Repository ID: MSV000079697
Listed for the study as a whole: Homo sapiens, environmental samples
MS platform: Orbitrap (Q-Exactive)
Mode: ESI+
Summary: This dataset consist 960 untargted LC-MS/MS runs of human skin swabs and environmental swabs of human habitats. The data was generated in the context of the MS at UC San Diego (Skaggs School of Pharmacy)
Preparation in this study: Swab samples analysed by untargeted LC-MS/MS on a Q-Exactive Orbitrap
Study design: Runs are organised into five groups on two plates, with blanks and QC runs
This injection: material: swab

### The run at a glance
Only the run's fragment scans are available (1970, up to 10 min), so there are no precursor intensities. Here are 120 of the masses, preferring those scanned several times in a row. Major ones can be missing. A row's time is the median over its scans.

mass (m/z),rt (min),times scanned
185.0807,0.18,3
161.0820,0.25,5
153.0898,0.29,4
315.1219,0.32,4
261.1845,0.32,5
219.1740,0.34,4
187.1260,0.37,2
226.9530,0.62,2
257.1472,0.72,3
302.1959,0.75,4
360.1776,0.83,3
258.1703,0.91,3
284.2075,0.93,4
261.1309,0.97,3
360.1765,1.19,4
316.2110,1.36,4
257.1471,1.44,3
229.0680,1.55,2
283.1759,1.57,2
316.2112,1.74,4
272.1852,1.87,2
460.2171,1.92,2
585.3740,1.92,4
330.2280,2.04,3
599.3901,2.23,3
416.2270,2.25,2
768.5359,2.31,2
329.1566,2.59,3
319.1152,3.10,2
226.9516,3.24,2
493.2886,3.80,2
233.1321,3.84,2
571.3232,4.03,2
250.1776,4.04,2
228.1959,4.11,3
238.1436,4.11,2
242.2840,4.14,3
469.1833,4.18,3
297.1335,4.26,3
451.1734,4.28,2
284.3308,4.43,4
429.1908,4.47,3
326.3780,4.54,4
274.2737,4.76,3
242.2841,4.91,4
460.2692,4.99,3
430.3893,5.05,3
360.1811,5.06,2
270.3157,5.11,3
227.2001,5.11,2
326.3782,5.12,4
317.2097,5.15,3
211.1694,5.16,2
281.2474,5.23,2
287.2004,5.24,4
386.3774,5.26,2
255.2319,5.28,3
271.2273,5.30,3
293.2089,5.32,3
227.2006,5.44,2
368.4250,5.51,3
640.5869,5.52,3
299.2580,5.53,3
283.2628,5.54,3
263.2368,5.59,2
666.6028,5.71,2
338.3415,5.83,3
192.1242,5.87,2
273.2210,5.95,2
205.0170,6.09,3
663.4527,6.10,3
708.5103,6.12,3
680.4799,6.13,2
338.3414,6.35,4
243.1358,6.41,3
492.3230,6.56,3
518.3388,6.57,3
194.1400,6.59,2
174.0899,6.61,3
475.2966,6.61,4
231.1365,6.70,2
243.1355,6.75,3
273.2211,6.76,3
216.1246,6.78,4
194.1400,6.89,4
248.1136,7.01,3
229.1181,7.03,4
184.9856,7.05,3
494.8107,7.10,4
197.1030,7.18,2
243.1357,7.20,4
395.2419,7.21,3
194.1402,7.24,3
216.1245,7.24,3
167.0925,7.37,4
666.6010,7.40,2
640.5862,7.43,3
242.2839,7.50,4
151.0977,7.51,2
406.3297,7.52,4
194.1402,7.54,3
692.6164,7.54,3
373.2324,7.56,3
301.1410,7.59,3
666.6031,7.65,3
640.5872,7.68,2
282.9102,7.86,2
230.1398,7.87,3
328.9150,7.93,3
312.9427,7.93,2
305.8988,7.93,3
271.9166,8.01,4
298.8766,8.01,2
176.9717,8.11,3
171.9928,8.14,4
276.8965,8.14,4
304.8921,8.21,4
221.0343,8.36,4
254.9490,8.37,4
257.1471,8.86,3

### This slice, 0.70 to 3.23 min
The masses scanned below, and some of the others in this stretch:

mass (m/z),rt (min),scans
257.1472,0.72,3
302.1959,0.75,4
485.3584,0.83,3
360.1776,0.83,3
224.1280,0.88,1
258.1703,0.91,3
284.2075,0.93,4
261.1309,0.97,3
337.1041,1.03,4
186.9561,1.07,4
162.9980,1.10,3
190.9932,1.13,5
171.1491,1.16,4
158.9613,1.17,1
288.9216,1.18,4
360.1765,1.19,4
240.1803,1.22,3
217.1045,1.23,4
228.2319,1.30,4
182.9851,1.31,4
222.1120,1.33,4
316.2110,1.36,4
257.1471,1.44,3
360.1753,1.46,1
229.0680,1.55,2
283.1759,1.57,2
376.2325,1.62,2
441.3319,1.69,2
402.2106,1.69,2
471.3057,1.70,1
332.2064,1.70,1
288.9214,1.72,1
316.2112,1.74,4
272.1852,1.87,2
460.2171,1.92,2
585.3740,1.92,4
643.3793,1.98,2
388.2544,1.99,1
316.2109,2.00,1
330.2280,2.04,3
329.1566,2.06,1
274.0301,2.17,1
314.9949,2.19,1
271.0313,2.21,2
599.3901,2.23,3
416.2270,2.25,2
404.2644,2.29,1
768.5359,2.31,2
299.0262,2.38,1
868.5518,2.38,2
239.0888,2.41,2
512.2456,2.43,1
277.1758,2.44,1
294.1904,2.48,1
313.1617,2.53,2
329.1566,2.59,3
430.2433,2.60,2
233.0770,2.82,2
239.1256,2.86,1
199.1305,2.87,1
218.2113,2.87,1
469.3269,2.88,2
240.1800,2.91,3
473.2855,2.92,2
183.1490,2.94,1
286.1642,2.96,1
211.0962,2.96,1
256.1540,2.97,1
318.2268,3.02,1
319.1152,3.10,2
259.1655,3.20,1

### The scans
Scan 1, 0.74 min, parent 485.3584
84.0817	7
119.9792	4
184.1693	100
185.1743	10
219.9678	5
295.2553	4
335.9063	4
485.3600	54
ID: Ion formula probably C26H49N2O6+.
Structure candidates for C26H48N2O6 [M+H]+, most likely first: CC1(C)CC(O)CC(C)(C)N1CCOC(=O)CCC(=O)OCCN1C(C)(C)CC(O)CC1(C)C (in silico), p=0.16; not listed, p=0.84
Peaks: 84.0817 = C5H10N+; 184.1693 = C11H22NO+; 485.3600 = C26H49N2O6+ precursor

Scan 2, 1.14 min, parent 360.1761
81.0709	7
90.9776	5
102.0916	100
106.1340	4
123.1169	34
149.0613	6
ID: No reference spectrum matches. Ranked ion formulas (unconfirmed): C15H26N3O7+ 0.20. Small ions: 123.1169 C9H15+, 102.0916 C5H12NO+.

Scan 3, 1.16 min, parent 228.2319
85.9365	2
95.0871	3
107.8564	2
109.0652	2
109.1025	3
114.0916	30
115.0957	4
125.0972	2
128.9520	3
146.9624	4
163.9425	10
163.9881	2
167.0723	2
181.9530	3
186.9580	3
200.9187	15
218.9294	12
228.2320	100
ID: Likely inorganic or metal-containing ion. A better scan would help confirm this.

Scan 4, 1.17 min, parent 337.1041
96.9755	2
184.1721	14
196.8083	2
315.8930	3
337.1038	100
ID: Composition C18H18NaO5+; not identified further. Another ion of the same compound would help confirm this.

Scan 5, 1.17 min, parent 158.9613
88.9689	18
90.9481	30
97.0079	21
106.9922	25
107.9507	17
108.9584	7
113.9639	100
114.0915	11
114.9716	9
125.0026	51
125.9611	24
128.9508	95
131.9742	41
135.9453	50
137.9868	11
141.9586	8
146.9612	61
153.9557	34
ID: Likely salt cluster ion.

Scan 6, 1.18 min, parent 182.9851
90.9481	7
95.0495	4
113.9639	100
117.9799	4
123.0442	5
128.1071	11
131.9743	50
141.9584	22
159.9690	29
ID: Likely inorganic or metal-containing ion.

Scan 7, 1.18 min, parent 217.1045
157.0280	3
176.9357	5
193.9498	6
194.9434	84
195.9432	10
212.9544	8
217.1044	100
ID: Likely inorganic or metal-containing ion.

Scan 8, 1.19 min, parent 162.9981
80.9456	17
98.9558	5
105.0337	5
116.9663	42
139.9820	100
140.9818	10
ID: Likely inorganic or metal-containing ion.

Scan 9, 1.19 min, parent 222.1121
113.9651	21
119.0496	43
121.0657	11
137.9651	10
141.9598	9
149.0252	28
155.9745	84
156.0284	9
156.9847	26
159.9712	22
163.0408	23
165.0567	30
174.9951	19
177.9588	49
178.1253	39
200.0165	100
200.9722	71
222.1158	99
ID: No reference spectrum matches. No confident formula. Small ions: 121.0657 C8H9O+.

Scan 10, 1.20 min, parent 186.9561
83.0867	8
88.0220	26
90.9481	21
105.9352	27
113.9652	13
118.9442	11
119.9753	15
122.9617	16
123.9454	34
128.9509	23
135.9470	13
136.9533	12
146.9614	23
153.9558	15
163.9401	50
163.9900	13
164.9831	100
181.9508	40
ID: Likely inorganic or metal-containing ion.

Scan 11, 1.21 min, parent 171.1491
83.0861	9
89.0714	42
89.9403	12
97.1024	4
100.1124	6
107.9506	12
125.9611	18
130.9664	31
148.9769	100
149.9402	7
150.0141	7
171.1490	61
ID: Ion formula probably C9H19N2O+. A better scan would help confirm this. Some main peaks are unassigned, so the spectrum may be mixed.

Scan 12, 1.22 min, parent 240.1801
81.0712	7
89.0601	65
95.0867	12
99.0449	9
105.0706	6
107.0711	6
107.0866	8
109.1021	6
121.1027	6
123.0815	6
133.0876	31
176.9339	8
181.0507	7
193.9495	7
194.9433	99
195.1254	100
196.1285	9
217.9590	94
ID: Ion C10H26NO5+, likely [M+NH4]+ of C10H22O5; structure open. Some main peaks are unassigned, so the spectrum may be mixed.

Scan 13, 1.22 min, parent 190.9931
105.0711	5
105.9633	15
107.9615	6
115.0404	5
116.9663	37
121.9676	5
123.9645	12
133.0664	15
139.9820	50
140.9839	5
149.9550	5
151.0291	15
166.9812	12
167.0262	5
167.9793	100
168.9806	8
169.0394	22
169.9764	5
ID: Likely inorganic or metal-containing ion.

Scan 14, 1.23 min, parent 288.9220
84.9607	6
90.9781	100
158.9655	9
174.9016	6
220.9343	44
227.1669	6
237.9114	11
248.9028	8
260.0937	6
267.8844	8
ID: Likely inorganic or metal-containing ion.

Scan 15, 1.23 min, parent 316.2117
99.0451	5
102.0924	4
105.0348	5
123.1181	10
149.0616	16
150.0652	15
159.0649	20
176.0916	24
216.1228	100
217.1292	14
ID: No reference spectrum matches. Ranked ion formulas (unconfirmed): C16H30NO5+ 0.45.

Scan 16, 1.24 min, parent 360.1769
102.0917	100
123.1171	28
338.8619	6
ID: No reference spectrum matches. Ranked ion formulas (unconfirmed): C15H26N3O7+ 0.39. Small ions: 123.1171 C9H15+, 102.0917 C5H12NO+.

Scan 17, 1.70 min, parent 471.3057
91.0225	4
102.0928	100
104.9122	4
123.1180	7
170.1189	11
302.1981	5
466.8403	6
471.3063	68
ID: Ion formula probably C24H43N2O7+. A better scan would help confirm this. Some main peaks are unassigned, so the spectrum may be mixed.

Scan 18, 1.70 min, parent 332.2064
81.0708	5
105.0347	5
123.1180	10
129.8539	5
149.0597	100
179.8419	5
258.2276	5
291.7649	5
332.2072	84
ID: Ion formula probably C16H30NO6+. A better scan would help confirm this.
Peaks: 81.0708 = C6H9+; 105.0347 = C7H5O+; 123.1180 = C9H15+; 149.0597 = C9H9O2+; 332.2072 = C16H30NO6+ precursor

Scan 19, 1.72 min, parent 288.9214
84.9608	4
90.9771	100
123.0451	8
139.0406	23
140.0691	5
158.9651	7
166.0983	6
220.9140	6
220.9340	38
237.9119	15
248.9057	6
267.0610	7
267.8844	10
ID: Likely inorganic or metal-containing ion.

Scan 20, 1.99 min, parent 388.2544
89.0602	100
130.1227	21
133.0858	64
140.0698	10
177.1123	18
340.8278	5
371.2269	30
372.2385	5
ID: Composition C16H38NO9+; not identified further. Likely class: Organooxygen compounds.
Peaks: 89.0602 = C4H9O2+; 133.0858 = C6H13O3+; 177.1123 = C8H17O4+

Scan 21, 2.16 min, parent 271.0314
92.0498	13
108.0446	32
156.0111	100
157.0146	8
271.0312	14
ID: [M+H]+ of sulfamethizole (C9H10N4O2S2); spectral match. Cc1nnc(NS(=O)(=O)c2ccc(N)cc2)s1. Belongs to Benzenoids / Benzene and substituted derivatives.
Peaks: 92.0498 = C6H6N+; 108.0446 = C6H6NO+; 156.0111 = C6H6NO2S+; 271.0312 = C9H11N4O2S2+ precursor

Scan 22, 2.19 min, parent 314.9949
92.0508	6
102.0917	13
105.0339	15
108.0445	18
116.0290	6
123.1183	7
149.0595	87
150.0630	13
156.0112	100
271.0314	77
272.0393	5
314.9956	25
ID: Appears at about the same time as scan 21, and together they fit one molecule, C9H10N4O2S2, as [M+H]+ there and [M+2Na-H]+ here. Going by this scan only: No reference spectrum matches. No confident formula. Small ions: 108.0445 C6H6NO+, 102.0917 C5H12NO+.

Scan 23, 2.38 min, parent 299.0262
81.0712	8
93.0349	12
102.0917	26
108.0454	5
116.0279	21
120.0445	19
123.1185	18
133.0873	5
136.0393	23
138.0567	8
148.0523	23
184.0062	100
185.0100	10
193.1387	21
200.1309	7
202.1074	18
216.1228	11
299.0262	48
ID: Ion C10H11N4O3S2+, likely [M+H]+ of C10H10N4O3S2; structure open. Likely class: Benzene and substituted derivatives.
Structure candidates for C10H10N4O3S2 [M+H]+, most likely first: Cc1nnc(NS(=O)(=O)c2ccc(NC=O)cc2)s1 (in silico), p=0.12; not listed, p=0.88
Peaks: 108.0454 = C6H6NO+; 116.0279 = C3H6N3S+; 120.0445 = C7H6NO+; 136.0393 = C7H6NO2+; 184.0062 = C7H6NO3S+; 299.0262 = C10H11N4O3S2+ precursor

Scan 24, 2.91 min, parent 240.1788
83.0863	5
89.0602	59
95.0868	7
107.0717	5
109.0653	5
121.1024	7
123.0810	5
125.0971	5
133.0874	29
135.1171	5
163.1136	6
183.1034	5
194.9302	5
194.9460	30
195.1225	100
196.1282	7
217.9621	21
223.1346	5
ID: Ion C10H26NO5+, likely [M+NH4]+ of C10H22O5; structure open. Likely class: Organooxygen compounds.
Structure candidates for C10H22O5 [M+NH4]+, most likely first: 3,6,9,12-Tetraoxatetradecan-1-ol, CCOCCOCCOCCOCCO, p=0.28; not listed, p=0.72
Peaks: 83.0863 = C6H11+; 89.0602 = C4H9O2+; 95.0868 = C7H11+; 109.0653 = C7H9O+; 121.1024 = C9H13+; 123.0810 = C8H11O+; 125.0971 = C8H13O+; 195.1225 = C8H19O5+ (C2H7N lost)

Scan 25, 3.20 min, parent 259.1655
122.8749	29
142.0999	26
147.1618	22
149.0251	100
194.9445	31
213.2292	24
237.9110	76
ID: Ion formula probably C12H23N2O4+. A better scan would help confirm this. Some main peaks are unassigned, so the spectrum may be mixed.

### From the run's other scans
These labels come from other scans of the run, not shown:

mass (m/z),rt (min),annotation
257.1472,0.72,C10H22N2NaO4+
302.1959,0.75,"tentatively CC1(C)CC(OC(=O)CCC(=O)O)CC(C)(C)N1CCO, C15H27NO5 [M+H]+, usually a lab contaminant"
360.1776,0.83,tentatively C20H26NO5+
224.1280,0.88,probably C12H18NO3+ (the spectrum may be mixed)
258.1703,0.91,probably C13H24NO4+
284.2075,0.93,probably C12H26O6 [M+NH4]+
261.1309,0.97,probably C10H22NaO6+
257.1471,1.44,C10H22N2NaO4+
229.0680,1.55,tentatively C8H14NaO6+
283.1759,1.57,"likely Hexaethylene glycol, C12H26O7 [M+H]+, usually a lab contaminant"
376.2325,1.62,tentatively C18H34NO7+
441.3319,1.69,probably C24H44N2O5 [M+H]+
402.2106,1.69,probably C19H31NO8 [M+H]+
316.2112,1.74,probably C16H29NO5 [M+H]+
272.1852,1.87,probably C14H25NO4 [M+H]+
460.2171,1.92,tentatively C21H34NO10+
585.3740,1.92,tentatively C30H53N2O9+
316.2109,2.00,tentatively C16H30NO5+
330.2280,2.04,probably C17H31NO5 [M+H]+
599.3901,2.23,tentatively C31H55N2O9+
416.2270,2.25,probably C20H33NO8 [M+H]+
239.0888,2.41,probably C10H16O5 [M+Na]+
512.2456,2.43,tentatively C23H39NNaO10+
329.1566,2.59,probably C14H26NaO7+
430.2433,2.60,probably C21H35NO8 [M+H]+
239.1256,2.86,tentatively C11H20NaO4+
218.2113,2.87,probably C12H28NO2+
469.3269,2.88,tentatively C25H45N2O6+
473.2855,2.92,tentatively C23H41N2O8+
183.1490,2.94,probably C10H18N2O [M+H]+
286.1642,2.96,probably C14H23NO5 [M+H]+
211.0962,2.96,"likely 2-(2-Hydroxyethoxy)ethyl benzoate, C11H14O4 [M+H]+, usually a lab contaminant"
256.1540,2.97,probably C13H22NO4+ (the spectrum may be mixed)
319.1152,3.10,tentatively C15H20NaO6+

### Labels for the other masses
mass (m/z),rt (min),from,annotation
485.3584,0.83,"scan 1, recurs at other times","tentatively C26H49N2O6+ (perhaps background, or a peak's tail)"
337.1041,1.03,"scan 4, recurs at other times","probably C18H18NaO5+ (perhaps background, or a peak's tail)"
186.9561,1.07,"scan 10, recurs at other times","probably an inorganic or metal-containing ion (perhaps background, or a peak's tail)"
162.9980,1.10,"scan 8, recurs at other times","probably an inorganic or metal-containing ion (perhaps background, or a peak's tail)"
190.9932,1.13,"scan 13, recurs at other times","probably an inorganic or metal-containing ion (perhaps background, or a peak's tail)"
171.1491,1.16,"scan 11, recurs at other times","tentatively C9H19N2O+ (the spectrum may be mixed) (perhaps background, or a peak's tail)"
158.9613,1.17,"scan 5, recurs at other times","probably a salt cluster ion (perhaps background, or a peak's tail)"
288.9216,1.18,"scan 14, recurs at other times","probably an inorganic or metal-containing ion (perhaps background, or a peak's tail)"
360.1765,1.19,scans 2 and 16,unknown
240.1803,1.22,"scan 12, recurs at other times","probably C10H22O5 [M+NH4]+ (the spectrum may be mixed) (perhaps background, or a peak's tail)"
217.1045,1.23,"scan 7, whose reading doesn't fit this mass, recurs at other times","unknown (perhaps background, or a peak's tail)"
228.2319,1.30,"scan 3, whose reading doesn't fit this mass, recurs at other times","unknown (perhaps background, or a peak's tail)"
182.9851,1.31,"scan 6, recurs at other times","probably an inorganic or metal-containing ion (perhaps background, or a peak's tail)"
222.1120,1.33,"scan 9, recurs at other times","unknown (perhaps background, or a peak's tail)"
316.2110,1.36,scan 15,unknown
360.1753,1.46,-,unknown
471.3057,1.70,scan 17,tentatively C24H43N2O7+ (the spectrum may be mixed)
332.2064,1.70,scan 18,tentatively C16H30NO6+
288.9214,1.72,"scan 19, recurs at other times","probably an inorganic or metal-containing ion (perhaps background, or a peak's tail)"
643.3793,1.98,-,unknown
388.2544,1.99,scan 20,C16H38NO9+
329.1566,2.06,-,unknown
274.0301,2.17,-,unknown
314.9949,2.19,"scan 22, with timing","probably [M+2Na-H]+ of the molecule that gives 271.0313 (putatively sulfamethizole), often an added standard"
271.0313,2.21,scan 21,"putatively sulfamethizole, C9H10N4O2S2 [M+H]+, often an added standard"
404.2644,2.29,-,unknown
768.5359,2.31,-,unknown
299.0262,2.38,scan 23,probably C10H10N4O3S2 [M+H]+
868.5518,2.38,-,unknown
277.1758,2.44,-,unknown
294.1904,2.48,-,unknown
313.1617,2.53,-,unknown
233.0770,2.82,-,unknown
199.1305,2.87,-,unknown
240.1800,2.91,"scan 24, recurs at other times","probably C10H22O5 [M+NH4]+ (perhaps background, or a peak's tail)"
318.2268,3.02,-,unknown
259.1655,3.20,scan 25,tentatively C12H23N2O4+ (the spectrum may be mixed)

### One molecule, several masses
- At 2.21 min, 2 masses probably come from one molecule, putatively sulfamethizole (C9H10N4O2S2), often an added standard: 271.0313 [M+H]+ and 314.9949 [M+2Na-H]+.